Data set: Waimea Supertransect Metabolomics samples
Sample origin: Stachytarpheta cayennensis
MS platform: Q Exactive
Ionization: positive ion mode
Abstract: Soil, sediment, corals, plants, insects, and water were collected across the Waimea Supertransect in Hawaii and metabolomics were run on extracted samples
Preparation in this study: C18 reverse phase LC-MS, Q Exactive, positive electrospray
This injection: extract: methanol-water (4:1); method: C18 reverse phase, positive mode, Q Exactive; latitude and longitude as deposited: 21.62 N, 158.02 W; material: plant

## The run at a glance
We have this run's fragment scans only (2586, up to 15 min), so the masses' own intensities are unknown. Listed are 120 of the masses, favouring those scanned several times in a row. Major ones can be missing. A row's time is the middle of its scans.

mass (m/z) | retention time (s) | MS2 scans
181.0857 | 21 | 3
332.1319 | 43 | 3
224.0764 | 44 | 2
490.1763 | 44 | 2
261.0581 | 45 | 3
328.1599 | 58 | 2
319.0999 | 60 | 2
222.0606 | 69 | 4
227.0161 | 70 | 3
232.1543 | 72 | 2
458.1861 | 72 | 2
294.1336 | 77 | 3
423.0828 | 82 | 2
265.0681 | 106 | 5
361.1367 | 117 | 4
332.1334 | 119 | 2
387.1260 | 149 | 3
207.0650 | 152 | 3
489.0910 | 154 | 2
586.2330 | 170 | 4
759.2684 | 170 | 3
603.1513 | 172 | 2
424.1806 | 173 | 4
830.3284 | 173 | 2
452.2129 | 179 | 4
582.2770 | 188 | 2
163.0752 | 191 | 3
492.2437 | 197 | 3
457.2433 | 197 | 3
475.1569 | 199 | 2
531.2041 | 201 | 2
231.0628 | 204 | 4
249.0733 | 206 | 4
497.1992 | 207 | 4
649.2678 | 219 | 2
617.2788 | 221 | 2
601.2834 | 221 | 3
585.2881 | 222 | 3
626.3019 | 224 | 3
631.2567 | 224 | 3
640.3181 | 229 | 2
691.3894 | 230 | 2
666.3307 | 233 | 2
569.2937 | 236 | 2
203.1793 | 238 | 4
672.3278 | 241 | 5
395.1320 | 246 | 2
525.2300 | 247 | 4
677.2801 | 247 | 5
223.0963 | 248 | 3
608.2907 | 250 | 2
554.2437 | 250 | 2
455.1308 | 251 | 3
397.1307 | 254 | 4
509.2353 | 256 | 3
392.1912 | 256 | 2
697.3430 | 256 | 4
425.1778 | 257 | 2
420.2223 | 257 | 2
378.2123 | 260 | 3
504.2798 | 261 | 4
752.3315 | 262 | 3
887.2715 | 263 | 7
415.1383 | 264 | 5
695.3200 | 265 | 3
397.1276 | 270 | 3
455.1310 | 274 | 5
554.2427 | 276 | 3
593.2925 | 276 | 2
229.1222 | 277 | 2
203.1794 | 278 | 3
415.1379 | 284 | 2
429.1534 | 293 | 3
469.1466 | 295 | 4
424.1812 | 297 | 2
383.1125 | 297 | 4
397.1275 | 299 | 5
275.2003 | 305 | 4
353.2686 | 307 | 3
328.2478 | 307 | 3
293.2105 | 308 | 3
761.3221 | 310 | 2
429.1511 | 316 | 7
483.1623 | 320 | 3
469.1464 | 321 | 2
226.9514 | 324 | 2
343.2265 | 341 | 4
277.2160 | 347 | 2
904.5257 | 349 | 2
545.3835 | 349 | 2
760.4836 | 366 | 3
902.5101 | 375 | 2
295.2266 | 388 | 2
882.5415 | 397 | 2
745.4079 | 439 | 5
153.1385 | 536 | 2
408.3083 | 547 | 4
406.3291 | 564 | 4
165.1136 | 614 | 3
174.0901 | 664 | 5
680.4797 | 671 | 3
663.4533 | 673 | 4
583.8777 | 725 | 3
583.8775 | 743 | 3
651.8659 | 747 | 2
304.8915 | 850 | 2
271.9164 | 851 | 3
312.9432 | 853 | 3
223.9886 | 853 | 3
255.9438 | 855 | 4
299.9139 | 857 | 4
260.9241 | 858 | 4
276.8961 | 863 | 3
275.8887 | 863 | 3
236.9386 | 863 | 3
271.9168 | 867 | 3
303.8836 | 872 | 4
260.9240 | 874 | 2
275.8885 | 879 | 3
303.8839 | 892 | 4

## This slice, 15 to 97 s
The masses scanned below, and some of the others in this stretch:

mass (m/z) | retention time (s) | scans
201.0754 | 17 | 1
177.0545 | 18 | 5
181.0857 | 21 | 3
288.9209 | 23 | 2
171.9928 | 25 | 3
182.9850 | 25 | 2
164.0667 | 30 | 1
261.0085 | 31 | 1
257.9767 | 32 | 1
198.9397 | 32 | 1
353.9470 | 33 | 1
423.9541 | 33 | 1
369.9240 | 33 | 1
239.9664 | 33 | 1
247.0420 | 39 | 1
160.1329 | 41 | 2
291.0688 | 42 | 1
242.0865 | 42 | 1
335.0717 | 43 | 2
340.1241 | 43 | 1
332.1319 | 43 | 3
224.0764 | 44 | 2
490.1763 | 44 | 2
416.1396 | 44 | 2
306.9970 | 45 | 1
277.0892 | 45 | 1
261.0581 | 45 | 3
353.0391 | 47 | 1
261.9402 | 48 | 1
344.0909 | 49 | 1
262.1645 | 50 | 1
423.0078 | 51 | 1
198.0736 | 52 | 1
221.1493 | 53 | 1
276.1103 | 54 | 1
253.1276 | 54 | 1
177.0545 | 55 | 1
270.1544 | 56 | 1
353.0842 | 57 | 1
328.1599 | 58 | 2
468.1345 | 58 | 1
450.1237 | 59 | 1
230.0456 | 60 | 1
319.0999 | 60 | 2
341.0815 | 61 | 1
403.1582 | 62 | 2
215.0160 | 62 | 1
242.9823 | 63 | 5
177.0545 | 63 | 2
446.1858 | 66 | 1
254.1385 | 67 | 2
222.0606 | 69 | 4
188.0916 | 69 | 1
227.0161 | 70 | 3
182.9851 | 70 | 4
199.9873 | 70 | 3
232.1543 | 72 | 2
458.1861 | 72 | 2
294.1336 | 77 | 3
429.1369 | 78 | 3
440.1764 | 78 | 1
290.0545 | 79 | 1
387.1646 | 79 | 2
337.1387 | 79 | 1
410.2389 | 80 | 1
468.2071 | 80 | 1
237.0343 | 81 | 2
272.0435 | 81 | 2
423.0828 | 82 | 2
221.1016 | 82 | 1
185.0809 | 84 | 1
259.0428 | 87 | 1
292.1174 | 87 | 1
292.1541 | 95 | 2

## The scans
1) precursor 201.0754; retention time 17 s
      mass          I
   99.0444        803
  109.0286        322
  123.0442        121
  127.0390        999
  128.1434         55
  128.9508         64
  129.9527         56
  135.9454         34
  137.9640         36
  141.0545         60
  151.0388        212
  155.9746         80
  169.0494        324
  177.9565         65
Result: Ion C9H13O5+, likely [M+H]+ of C9H12O5; structure open. Confidence 0.75.
Peaks: 169.0494: C8H9O4+ (CH4O lost) | 151.0388: C8H7O3+ | 141.0545: C7H9O3+ (C2H4O2 lost) | 127.0390: C6H7O3+ (C3H6O2 lost) | 123.0442: C7H7O2+ (C2H6O3 lost) | 109.0286: C6H5O2+ (C3H8O3 lost) | 99.0444: C5H7O2+ (C4H6O3 lost)

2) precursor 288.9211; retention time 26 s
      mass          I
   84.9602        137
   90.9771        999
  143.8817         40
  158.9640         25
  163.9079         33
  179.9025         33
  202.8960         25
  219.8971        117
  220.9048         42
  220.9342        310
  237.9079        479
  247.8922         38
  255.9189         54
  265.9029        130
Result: Likely inorganic or metal-containing ion. Confidence 0.80.

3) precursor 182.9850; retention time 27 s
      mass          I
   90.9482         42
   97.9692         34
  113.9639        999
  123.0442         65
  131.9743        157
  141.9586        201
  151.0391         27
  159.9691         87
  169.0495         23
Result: Likely inorganic or metal-containing ion. Confidence 0.80.

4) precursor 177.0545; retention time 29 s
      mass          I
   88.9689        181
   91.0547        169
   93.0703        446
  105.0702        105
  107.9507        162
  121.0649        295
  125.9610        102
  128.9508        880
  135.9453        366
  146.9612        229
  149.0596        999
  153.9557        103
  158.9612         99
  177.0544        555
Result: Tentative composition C10H9O3+.

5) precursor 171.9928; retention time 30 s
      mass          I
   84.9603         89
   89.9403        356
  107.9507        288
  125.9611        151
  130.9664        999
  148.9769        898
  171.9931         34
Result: Likely inorganic or metal-containing ion. Confidence 0.80.

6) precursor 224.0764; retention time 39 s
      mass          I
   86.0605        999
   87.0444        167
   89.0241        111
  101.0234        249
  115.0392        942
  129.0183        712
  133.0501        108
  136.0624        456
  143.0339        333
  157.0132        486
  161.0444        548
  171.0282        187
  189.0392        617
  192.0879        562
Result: Composition C7H14NO7+; not identified further. Confidence 0.99.
Peaks: 189.0392: C7H9O6+ (H2O + NH3 lost) | 171.0282: C7H7O5+ (2 H2O + NH3 lost) | 161.0444: C6H9O5+ (CH5NO2 lost) | 157.0132: C6H5O5+ | 143.0339: C6H7O4+ | 133.0501: C5H9O4+ (C2H5NO3 lost) | 129.0183: C5H5O4+ | 115.0392: C5H7O3+ (C2H7NO4 lost) | 101.0234: C4H5O3+ (C3H9NO4 lost) | 89.0241: C3H5O3+ (C4H9NO4 lost) | 87.0444: C4H7O2+ (C3H7NO5 lost)

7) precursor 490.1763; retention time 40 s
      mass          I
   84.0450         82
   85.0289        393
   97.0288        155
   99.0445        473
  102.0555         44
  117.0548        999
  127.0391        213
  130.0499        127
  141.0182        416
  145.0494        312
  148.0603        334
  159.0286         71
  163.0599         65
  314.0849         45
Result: Composition C17H32NO15+; not identified further. Confidence 1.00.
Peaks: 163.0599: C6H11O5+ | 159.0286: C6H7O5+ | 145.0494: C6H9O4+ | 141.0182: C6H5O4+ | 127.0391: C6H7O3+ | 117.0548: C5H9O3+ | 99.0445: C5H7O2+ | 97.0288: C5H5O2+ | 85.0289: C4H5O2+

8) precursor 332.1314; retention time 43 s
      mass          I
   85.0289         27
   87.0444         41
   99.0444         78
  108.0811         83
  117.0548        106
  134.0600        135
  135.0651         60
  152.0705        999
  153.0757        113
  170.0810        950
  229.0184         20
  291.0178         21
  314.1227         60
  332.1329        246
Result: Tentative composition C12H23NNaO8+. Another ion of the same compound would help confirm this. Confidence 0.85.
Peaks: 332.1329: C12H23NNaO8+ precursor | 170.0810: C8H12NO3+ | 152.0705: C8H10NO2+ | 134.0600: C8H8NO+ | 117.0548: C5H9O3+ | 108.0811: C7H10N+ | 99.0444: C5H7O2+ | 87.0444: C4H7O2+

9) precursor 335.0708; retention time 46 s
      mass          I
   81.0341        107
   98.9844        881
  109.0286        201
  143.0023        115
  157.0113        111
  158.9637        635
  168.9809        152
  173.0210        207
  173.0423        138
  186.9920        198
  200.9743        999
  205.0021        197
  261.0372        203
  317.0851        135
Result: Likely metal adduct ion. Confidence 0.54.

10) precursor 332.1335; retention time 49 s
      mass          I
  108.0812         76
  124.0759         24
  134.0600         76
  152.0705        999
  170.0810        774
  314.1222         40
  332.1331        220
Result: Tentative composition C14H22NO8+. Confidence 0.61.
Peaks: 332.1331: C14H22NO8+ precursor | 170.0810: C8H12NO3+ (C6H10O5 lost) | 152.0705: C8H10NO2+ (C6H12O6 lost) | 134.0600: C8H8NO+ (C6H14O7 lost) | 108.0812: C7H10N+

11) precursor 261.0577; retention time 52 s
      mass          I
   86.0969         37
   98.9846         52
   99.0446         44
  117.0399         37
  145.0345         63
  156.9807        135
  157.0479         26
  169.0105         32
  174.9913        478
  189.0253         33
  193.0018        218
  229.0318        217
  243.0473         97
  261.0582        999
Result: Ion C8H14NaO8+, likely [M+Na]+ of C8H14O8; structure open.

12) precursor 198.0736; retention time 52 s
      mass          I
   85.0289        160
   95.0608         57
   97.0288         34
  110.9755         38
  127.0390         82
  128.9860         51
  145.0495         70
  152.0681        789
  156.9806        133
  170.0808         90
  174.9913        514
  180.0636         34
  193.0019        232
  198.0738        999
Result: Ion C7H13NNaO4+, likely [M+Na]+ of C7H13NO4; structure open. Confidence 0.97. Likely class: Carboxylic acids and derivatives.
Peaks: 198.0738: C7H13NNaO4+ precursor | 180.0636: C7H11NNaO3+ (H2O lost) | 152.0681: C6H11NNaO2+ (CH2O2 lost) | 145.0495: C6H9O4+ (CH4NNa lost) | 127.0390: C6H7O3+ | 97.0288: C5H5O2+ | 85.0289: C4H5O2+ (C3H8NNaO2 lost)
Structure candidates for C7H13NO4 [M+Na]+, most likely first: 2-aminoheptanedioic acid, NC(CCCCC(=O)O)C(=O)O, p=0.07 | 2-(carboxymethylamino)-3-methylbutanoic acid, CC(C)C(NCC(=O)O)C(=O)O, p=0.04 | 2-[[(1R)-1-carboxyethyl]amino]butanoic acid, CCC(NC(C)C(=O)O)C(=O)O, p=0.04 | not listed, p=0.85

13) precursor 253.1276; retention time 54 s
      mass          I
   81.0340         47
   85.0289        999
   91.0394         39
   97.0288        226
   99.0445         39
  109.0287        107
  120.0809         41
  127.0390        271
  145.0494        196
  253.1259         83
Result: Ion C10H21O7+, likely [M+H]+ of C10H20O7; structure open. Confidence 0.95.
Peaks: 253.1259: C10H21O7+ precursor | 127.0390: C6H7O3+ | 109.0287: C6H5O2+ | 97.0288: C5H5O2+ | 85.0289: C4H5O2+ | 81.0340: C5H5O+

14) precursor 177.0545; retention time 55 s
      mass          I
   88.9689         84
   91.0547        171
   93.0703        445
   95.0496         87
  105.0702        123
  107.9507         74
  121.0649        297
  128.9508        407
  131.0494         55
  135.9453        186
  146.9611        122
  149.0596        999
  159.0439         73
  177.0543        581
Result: Tentative composition C10H9O3+. Confidence 0.72.
Peaks: 177.0543: C10H9O3+ precursor | 159.0439: C10H7O2+ (H2O lost) | 149.0596: C9H9O2+ (CO lost) | 131.0494: C9H7O+ (CH2O2 lost) | 121.0649: C8H9O+ (C2O2 lost) | 105.0702: C8H9+ (C2O3 lost) | 95.0496: C6H7O+ (C4H2O2 lost) | 93.0703: C7H9+ (C3O3 lost) | 91.0547: C7H7+ (C3H2O3 lost)

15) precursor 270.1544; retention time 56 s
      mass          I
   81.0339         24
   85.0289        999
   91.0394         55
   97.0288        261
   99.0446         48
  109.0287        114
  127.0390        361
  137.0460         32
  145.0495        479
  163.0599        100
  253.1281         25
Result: Elutes with scan 13, and together they fit one molecule, C10H20O7, as [M+H]+ there and [M+NH4]+ here. That would make the ion C10H24NO7+.
Peaks: 145.0495: C6H9O4+ | 127.0390: C6H7O3+ | 109.0287: C6H5O2+ | 99.0446: C5H7O2+ | 97.0288: C5H5O2+ | 91.0394: C3H7O3+ (C7H17NO4 lost) | 85.0289: C4H5O2+

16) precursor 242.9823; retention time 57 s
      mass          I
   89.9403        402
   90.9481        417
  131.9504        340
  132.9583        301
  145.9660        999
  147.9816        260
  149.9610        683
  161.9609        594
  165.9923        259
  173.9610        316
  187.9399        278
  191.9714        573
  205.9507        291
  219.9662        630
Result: Likely inorganic or metal-containing ion. Confidence 0.80.

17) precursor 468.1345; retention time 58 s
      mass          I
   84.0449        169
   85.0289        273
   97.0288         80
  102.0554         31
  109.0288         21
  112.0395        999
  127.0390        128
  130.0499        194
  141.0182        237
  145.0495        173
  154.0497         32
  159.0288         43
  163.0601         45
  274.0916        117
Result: Composition C17H26NO14+; not identified further. Confidence 0.99.
Peaks: 274.0916: C11H16NO7+ (C6H10O7 lost) | 163.0601: C6H11O5+ | 159.0288: C6H7O5+ | 145.0495: C6H9O4+ | 141.0182: C6H5O4+ | 130.0499: C5H8NO3+ | 127.0390: C6H7O3+ | 112.0395: C5H6NO2+ | 97.0288: C5H5O2+ | 85.0289: C4H5O2+ | 84.0449: C4H6NO+

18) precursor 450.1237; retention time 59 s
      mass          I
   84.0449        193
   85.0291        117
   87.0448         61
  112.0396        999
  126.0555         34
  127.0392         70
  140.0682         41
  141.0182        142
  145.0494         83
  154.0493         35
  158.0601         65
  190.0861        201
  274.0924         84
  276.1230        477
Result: Tentative composition C17H24NO13+. Confidence 0.80.
Peaks: 276.1230: C15H18NO4+ (C2H6O9 lost) | 274.0924: C11H16NO7+ (C6H8O6 lost) | 190.0861: C11H12NO2+ | 158.0601: C10H8NO+ | 145.0494: C6H9O4+ | 141.0182: C6H5O4+ | 127.0392: C6H7O3+ | 112.0396: C5H6NO2+ | 87.0448: C4H7O2+ | 85.0291: C4H5O2+ | 84.0449: C4H6NO+

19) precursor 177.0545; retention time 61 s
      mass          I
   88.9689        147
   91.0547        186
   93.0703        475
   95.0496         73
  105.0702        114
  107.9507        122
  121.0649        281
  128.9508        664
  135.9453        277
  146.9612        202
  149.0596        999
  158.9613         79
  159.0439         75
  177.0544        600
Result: Tentative composition C10H9O3+. Confidence 0.72.
Peaks: 177.0544: C10H9O3+ precursor | 159.0439: C10H7O2+ (H2O lost) | 149.0596: C9H9O2+ (CO lost) | 121.0649: C8H9O+ (C2O2 lost) | 105.0702: C8H9+ (C2O3 lost) | 95.0496: C6H7O+ (C4H2O2 lost) | 93.0703: C7H9+ (C3O3 lost) | 91.0547: C7H7+ (C3H2O3 lost)

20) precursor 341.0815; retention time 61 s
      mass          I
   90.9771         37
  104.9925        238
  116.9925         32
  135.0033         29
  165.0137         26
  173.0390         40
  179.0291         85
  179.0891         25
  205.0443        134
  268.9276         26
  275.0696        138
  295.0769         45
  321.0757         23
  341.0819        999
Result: Precursor loses CH2O2 to 295.0769, C6H10O5 to 179.0291.

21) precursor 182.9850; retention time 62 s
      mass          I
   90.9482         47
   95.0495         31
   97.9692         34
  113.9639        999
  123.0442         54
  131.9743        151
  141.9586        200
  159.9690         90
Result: Likely inorganic or metal-containing ion. Confidence 0.80.

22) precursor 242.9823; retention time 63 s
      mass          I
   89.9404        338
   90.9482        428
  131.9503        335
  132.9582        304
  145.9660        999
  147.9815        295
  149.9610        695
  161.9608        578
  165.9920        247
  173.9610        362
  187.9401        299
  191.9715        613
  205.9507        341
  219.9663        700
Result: Likely inorganic or metal-containing ion. Confidence 0.80.

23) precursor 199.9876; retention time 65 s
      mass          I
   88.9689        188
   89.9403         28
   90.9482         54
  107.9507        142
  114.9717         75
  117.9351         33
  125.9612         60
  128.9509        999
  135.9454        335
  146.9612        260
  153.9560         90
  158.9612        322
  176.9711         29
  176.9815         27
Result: Likely inorganic or metal-containing ion. Confidence 0.80.

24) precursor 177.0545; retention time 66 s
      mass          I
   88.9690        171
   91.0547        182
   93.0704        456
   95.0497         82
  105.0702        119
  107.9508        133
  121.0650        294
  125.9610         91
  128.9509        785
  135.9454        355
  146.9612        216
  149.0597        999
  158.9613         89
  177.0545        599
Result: Tentative composition C10H9O3+. Confidence 0.72.
Peaks: 177.0545: C10H9O3+ precursor | 149.0597: C9H9O2+ (CO lost) | 121.0650: C8H9O+ (C2O2 lost) | 105.0702: C8H9+ (C2O3 lost) | 95.0497: C6H7O+ (C4H2O2 lost) | 93.0704: C7H9+ (C3O3 lost) | 91.0547: C7H7+ (C3H2O3 lost)

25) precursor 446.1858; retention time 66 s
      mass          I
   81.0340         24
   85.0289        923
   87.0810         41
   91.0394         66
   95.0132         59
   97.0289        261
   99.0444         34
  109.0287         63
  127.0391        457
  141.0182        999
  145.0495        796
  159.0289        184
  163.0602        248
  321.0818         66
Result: Ion C16H32NO13+, likely [M+NH4]+ of C16H28O13; structure open. Confidence 0.97.
Peaks: 163.0602: C6H11O5+ | 159.0289: C6H7O5+ | 145.0495: C6H9O4+ | 141.0182: C6H5O4+ | 127.0391: C6H7O3+ | 109.0287: C6H5O2+ | 97.0289: C5H5O2+ | 95.0132: C5H3O2+ | 91.0394: C3H7O3+ | 87.0810: C5H11O+ | 85.0289: C4H5O2+

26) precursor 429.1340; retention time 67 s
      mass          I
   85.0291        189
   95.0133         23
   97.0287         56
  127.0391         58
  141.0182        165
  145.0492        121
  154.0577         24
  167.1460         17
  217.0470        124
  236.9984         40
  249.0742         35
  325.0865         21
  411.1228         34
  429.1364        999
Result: Small ions: 127.0391 C6H7O3+, 97.0287 C5H5O2+, 95.0133 C5H3O2+.

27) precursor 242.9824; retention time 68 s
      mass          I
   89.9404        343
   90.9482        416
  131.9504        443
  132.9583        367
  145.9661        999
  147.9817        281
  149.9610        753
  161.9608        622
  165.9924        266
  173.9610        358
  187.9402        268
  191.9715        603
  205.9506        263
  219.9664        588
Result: Likely inorganic or metal-containing ion. Confidence 0.80.

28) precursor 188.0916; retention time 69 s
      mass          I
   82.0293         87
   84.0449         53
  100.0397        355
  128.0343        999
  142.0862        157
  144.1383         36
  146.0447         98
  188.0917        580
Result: Ion C8H14NO4+, likely [M+H]+ of C8H13NO4; structure open. Confidence 0.71.
Peaks: 188.0917: C8H14NO4+ precursor | 146.0447: C5H8NO4+ (C3H6 lost) | 142.0862: C7H12NO2+ (CH2O2 lost) | 128.0343: C5H6NO3+ (C3H8O lost) | 100.0397: C4H6NO2+ (C4H8O2 lost) | 84.0449: C4H6NO+ (C4H8O3 lost) | 82.0293: C4H4NO+ (C4H10O3 lost)

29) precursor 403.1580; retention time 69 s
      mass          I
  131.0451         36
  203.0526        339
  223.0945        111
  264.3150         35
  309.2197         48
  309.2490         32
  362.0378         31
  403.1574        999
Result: Composition C16H28NaO10+; not identified further. A better scan would help confirm this. Confidence 0.94.
Peaks: 403.1574: C16H28NaO10+ precursor | 223.0945: C10H16NaO4+ (C6H12O6 lost) | 203.0526: C6H12NaO6+

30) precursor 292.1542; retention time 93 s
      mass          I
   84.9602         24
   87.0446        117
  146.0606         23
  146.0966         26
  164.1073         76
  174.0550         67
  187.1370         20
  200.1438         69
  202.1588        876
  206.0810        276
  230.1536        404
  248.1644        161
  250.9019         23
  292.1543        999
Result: Composition C16H22NO4+; not identified further. Confidence 1.00.
Peaks: 292.1543: C16H22NO4+ precursor | 248.1644: C15H22NO2+ (CO2 lost) | 230.1536: C15H20NO+ (CH2O3 lost) | 206.0810: C11H12NO3+ (C5H10O lost) | 202.1588: C14H20N+ (C2H2O4 lost) | 200.1438: C14H18N+ (C2H4O4 lost) | 174.0550: C10H8NO2+ (C6H14O2 lost) | 164.1073: C10H14NO+ (C6H8O3 lost) | 87.0446: C4H7O2+

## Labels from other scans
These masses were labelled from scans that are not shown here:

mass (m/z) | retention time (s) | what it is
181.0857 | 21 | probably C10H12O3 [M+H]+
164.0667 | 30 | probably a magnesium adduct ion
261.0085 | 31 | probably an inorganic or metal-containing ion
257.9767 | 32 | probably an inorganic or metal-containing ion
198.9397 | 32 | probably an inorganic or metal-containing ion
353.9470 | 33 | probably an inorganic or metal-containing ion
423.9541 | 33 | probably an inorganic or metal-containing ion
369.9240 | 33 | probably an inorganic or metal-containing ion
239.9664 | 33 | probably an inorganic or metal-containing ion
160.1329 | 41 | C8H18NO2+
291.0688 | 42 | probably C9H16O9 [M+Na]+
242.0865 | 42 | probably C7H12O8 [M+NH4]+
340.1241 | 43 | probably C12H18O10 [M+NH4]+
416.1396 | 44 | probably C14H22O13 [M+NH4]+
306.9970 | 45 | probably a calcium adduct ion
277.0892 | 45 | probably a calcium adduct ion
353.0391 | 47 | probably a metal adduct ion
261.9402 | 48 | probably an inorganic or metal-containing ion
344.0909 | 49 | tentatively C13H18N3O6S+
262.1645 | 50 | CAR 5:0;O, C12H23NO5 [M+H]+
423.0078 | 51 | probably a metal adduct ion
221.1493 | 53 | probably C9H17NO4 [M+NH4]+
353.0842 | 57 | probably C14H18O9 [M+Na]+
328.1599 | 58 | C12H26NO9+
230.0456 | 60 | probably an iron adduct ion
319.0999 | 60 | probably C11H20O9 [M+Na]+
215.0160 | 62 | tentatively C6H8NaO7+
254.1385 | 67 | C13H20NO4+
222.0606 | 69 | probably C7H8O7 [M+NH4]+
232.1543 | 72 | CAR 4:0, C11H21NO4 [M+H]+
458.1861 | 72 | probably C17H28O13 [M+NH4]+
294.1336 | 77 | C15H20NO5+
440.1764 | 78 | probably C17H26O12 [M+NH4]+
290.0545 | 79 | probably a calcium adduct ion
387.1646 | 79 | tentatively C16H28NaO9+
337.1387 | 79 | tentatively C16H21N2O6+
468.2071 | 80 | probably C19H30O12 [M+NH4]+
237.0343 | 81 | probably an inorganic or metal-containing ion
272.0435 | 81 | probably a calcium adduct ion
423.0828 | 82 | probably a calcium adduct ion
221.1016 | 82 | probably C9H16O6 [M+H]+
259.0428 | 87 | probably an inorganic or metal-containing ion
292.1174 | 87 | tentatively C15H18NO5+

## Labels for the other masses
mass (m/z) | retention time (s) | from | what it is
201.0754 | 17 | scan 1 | probably C9H12O5 [M+H]+
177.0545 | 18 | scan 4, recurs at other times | tentatively C10H9O3+ (perhaps background, or a peak's tail)
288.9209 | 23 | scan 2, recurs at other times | probably an inorganic or metal-containing ion (perhaps background, or a peak's tail)
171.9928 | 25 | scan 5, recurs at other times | probably an inorganic or metal-containing ion (perhaps background, or a peak's tail)
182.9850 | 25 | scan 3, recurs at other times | probably an inorganic or metal-containing ion (perhaps background, or a peak's tail)
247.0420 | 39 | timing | probably [M+Na]+ of the molecule that gives 242.0865 (C7H12O8)
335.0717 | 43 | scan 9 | probably a metal adduct ion
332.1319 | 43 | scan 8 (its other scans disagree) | tentatively C12H23NNaO8+
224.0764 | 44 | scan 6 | C7H14NO7+
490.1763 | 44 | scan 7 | C17H32NO15+
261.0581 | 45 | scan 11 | probably C8H14O8 [M+Na]+
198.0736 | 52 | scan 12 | probably C7H13NO4 [M+Na]+
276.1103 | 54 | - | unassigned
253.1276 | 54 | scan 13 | probably C10H20O7 [M+H]+
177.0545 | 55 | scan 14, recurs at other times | tentatively C10H9O3+ (perhaps background, or a peak's tail)
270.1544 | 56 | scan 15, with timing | probably [M+NH4]+ of the molecule that gives 253.1276 (C10H20O7)
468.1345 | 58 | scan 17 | C17H26NO14+
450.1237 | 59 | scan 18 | tentatively C17H24NO13+
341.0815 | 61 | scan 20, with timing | probably [M+2Na-H]+ of the molecule that gives 319.0999 (C11H20O9)
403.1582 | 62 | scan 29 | probably C16H28NaO10+
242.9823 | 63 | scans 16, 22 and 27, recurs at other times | probably an inorganic or metal-containing ion (perhaps background, or a peak's tail)
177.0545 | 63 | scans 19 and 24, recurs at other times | tentatively C10H9O3+ (perhaps background, or a peak's tail)
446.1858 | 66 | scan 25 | probably C16H28O13 [M+NH4]+
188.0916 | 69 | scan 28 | probably C8H13NO4 [M+H]+
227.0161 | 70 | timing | probably [M+Na]+ of the molecule that gives 222.0606 (C7H8O7)
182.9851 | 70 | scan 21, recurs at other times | probably an inorganic or metal-containing ion (perhaps background, or a peak's tail)
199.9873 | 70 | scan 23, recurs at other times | probably an inorganic or metal-containing ion (perhaps background, or a peak's tail)
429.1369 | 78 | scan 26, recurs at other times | unassigned (perhaps background, or a peak's tail)
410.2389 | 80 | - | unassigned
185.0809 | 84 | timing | probably [M+H-2H2O]+ of the molecule that gives 221.1016 (C9H16O6)
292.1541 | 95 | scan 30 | C16H22NO4+

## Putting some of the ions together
- At 42 s, 2 masses probably come from one molecule, C7H12O8: 242.0865 [M+NH4]+ and 247.0420 [M+Na]+.
- At 54 s, 2 masses probably come from one molecule, C10H20O7: 253.1276 [M+H]+ and 270.1544 [M+NH4]+.
- At 60 s, 2 masses probably come from one molecule, C11H20O9: 319.0999 [M+Na]+ and 341.0815 [M+2Na-H]+.
- At 69 s, 2 masses probably come from one molecule, C7H8O7: 222.0606 [M+NH4]+ and 227.0161 [M+Na]+.
- At 82 s, 2 masses probably come from one molecule, C9H16O6: 221.1016 [M+H]+ and 185.0809 [M+H-2H2O]+.